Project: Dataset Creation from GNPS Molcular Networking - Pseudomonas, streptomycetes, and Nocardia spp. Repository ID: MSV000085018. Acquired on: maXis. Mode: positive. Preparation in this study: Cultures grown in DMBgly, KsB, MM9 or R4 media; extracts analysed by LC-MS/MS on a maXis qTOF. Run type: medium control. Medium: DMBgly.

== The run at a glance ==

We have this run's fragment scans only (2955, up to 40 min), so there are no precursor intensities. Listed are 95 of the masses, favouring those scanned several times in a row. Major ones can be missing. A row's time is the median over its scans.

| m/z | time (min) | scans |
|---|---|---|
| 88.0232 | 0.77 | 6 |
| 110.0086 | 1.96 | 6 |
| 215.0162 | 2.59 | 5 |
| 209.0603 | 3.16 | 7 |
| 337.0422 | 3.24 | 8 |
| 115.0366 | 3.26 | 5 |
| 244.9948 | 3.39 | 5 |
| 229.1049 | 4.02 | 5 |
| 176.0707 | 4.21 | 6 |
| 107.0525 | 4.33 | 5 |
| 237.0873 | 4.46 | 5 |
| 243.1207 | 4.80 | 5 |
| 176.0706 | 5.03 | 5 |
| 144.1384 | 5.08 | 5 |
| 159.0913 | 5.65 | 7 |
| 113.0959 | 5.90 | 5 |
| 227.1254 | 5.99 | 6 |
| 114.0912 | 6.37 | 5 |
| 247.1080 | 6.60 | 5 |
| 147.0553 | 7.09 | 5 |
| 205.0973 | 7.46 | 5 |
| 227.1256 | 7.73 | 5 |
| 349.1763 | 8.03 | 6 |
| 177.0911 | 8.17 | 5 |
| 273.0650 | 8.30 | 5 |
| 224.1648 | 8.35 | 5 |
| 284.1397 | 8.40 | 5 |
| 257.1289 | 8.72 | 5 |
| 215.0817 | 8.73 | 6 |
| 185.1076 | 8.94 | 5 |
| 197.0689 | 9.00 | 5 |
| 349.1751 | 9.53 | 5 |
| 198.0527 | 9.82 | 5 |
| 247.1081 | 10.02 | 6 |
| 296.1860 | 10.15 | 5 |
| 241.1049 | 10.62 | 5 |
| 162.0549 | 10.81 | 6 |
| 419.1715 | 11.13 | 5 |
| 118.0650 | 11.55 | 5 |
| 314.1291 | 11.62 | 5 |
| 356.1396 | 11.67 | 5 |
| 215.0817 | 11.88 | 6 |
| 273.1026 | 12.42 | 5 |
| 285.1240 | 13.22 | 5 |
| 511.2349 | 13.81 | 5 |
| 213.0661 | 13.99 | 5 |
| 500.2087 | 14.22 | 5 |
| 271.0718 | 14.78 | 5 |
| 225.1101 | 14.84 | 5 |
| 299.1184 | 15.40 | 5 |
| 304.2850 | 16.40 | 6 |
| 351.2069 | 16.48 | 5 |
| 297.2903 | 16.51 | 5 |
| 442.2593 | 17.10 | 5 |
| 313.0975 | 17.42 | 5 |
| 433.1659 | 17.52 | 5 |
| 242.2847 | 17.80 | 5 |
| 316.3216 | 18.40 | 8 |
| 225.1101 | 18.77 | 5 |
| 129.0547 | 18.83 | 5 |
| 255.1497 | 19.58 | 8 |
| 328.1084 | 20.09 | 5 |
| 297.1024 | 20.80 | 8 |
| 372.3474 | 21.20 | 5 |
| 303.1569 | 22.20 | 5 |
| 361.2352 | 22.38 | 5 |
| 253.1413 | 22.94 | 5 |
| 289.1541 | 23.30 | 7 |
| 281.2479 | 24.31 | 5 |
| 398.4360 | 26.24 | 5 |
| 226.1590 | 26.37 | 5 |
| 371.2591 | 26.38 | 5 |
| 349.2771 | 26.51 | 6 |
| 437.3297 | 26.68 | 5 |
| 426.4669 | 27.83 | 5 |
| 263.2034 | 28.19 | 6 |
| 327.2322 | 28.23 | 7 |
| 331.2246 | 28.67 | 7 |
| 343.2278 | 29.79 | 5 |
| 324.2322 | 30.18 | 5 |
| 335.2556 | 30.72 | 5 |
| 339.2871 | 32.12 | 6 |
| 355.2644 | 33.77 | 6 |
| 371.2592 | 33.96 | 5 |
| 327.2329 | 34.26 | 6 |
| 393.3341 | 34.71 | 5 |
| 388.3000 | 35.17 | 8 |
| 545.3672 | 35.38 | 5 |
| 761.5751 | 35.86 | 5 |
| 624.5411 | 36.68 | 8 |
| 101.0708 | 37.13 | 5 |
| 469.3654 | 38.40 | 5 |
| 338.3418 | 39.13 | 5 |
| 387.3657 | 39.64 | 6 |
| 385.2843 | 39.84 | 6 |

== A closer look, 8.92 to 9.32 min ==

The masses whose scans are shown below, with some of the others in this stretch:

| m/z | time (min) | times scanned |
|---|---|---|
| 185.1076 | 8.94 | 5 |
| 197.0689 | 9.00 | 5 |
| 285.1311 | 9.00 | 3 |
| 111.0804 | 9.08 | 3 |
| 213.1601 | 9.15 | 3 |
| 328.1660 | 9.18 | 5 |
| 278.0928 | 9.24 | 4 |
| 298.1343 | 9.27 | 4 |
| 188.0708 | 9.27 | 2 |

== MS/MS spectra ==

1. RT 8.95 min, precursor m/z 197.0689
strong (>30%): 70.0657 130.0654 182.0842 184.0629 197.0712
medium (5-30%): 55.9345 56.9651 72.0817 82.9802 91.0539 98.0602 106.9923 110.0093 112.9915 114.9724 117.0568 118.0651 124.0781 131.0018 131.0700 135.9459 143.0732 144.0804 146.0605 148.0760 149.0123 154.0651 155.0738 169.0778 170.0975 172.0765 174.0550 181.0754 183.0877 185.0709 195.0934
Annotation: Fragment formulas: 154.0651 C11H8N+, 130.0654 C9H8N+. C12H9N2O+; most likely C12H8N2O as [M+H]+. No structure assigned.

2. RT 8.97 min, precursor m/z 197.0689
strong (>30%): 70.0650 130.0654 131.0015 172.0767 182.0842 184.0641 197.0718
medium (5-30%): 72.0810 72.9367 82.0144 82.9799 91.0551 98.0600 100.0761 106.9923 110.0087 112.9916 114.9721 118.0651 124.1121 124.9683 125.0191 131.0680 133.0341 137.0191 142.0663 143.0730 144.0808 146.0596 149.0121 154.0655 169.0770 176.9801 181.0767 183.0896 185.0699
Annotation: C12H9N2O+; most likely C12H8N2O as [M+H]+. No structure assigned.

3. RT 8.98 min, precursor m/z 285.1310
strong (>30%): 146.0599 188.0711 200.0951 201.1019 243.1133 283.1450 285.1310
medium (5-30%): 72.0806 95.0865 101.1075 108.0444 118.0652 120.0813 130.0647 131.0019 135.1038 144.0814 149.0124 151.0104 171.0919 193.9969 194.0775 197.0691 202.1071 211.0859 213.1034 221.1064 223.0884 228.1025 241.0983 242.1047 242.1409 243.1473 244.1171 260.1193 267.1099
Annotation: Likely calcium adduct ion: CaC12H25N2OS+.

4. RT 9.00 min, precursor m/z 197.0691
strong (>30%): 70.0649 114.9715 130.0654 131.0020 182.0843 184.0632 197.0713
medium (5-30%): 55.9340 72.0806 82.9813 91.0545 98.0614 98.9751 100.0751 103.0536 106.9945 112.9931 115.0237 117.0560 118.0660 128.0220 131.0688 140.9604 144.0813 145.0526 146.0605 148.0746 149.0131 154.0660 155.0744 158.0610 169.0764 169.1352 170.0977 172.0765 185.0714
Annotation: C12H9N2O+; most likely C12H8N2O as [M+H]+. No structure assigned.

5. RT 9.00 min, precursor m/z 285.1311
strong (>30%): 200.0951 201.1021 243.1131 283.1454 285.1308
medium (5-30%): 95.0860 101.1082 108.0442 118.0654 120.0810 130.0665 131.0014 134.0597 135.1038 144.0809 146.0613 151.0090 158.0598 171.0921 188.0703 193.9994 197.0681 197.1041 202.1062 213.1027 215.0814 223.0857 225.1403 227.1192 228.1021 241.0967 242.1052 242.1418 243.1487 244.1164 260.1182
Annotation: Likely calcium adduct ion: CaC12H25N2OS+.

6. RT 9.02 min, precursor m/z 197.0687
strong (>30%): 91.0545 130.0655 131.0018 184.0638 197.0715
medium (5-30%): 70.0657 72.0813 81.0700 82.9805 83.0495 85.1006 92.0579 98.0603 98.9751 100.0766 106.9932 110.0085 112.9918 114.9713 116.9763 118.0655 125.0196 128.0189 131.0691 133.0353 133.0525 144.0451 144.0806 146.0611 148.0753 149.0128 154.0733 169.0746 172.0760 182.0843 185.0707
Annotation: Assigned ions: 144.0451 C9H6NO+, 130.0655 C9H8N+. C12H9N2O+; most likely C12H8N2O as [M+H]+. No structure assigned.

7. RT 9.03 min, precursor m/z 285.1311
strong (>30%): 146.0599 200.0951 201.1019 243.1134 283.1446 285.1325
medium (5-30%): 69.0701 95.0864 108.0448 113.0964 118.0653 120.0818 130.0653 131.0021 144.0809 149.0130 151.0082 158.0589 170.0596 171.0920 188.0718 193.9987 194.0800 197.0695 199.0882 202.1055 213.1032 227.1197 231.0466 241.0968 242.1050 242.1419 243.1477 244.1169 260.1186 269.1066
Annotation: Likely calcium adduct ion: CaC12H25N2OS+.

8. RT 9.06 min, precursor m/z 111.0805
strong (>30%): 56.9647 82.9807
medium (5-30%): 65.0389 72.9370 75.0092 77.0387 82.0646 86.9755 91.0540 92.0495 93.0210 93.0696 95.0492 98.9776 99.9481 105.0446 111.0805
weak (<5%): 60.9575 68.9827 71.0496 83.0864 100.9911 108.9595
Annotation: C7H11O+; most likely C7H10O as [M+H]+. No structure assigned. Some main peaks are unassigned, so the spectrum may be mixed.

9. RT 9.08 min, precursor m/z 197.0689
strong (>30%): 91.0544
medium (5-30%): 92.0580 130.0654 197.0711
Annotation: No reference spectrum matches. Formula: undetermined. By mass alone: 130.0654 C9H8N+, 91.0544 C7H7+. Possible markers: 91.0544 (benzyl or tropylium).

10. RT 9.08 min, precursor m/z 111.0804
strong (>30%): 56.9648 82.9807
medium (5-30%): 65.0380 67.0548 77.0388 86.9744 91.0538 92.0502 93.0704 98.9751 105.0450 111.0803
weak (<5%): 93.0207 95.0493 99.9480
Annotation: Assigned ions: 93.0704 C7H9+, 77.0388 C6H5+. C7H11O+; most likely C7H10O as [M+H]+. No structure assigned. Some main peaks are unassigned, so the spectrum may be mixed.

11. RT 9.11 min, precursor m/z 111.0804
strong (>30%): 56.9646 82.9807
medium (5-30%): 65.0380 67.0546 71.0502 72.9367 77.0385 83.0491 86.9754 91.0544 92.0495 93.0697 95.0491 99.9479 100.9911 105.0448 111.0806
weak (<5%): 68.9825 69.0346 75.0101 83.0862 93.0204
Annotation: C7H11O+; most likely C7H10O as [M+H]+. No structure assigned. Some main peaks are unassigned, so the spectrum may be mixed.

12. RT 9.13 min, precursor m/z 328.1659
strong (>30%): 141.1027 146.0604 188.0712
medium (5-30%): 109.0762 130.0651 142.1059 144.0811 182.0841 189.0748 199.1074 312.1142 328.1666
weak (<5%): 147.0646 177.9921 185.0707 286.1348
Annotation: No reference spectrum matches. Candidate ion formulas, none certain: C18H22N3O3+, score 0.82. The first would be C18H21N3O3 as [M+H]+. Under C18H22N3O3+: assigned ions: 188.0712 C11H10NO2+, 146.0604 C9H8NO+, 144.0811 C10H10N+, 141.1027 C7H13N2O+, 130.0651 C9H8N+, 109.0762 C6H9N2+.

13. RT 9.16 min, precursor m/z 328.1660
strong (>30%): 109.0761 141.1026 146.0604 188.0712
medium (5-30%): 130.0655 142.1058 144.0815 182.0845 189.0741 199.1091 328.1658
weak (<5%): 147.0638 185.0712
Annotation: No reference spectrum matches. Candidate ion formulas, none certain: C18H22N3O3+, score 0.79. The first would be C18H21N3O3 as [M+H]+. By mass alone: 144.0815 C10H10N+, 141.1026 C7H13N2O+, 130.0655 C9H8N+, 109.0761 C6H9N2+.

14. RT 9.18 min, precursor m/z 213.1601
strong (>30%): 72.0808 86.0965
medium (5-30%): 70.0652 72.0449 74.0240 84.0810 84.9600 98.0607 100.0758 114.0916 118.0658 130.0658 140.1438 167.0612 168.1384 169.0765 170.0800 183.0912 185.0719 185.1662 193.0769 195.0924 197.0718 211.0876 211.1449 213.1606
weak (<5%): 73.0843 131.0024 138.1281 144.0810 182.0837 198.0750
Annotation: Composition C11H21N2O2+; not identified further. Class: Carboxylic acids and derivatives.

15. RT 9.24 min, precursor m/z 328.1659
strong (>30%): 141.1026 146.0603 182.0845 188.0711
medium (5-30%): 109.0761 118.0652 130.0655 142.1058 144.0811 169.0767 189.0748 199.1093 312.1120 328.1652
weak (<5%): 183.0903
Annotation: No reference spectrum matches. Candidate ion formulas, none certain: C18H22N3O3+, score 0.75. The first would be C18H21N3O3 as [M+H]+. By mass alone: 144.0811 C10H10N+, 141.1026 C7H13N2O+, 130.0655 C9H8N+, 118.0652 C8H8N+, 109.0761 C6H9N2+.

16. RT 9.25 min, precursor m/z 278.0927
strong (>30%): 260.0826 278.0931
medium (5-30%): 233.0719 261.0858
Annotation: Likely Indirubin-3'-monoxime, O=Nc1c(-c2c(O)[nH]c3ccccc23)[nH]c2ccccc12 (C16H11N3O2, [M+H]+). Class: Indoles and derivatives.
Ranked candidates for C16H11N3O2 [M+H]+:
- Indirubin-3'-monoxime, O=Nc1c(-c2c(O)[nH]c3ccccc23)[nH]c2ccccc12: 75%
- 3-(5-amino-2-hydroxy-1H-indol-3-yl)indol-2-one, Nc1ccc2[nH]c(O)c(C3=c4ccccc4=NC3=O)c2c1: 8%
- something else: 17%

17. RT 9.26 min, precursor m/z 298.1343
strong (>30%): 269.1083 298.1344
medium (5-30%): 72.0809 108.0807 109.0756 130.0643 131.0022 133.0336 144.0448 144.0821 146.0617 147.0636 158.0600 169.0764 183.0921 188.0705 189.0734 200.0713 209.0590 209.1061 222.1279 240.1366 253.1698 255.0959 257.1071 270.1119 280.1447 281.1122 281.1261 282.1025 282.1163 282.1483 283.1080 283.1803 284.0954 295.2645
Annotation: Ion formula probably C20H16N3+. This ion alone may not settle the call.

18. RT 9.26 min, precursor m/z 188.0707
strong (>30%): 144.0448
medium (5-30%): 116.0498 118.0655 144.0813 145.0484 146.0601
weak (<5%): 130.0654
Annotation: Composition C11H10NO2+; not identified further. Class: Indoles and derivatives.

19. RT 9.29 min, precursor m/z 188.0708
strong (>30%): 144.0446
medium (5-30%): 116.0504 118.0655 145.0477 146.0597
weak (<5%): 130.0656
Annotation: Composition C11H10NO2+; not identified further. Class: Indoles and derivatives.

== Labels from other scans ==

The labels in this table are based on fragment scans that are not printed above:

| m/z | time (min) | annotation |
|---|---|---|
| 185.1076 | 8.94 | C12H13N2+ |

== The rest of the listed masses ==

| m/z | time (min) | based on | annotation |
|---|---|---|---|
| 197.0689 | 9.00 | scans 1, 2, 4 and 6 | probably C12H8N2O [M+H]+ |
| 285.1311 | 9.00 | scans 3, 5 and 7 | probably a calcium adduct ion |
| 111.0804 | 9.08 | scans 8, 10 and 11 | probably C7H10O [M+H]+ (the spectrum may be mixed) |
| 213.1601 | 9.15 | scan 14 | C11H21N2O2+ |
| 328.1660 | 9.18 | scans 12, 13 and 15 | unlabelled |
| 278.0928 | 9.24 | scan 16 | likely Indirubin-3'-monoxime, C16H11N3O2 [M+H]+ |
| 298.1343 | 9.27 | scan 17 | tentatively C20H16N3+ |
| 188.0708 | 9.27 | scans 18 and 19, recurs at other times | C11H10NO2+ (perhaps background, or a peak's tail) |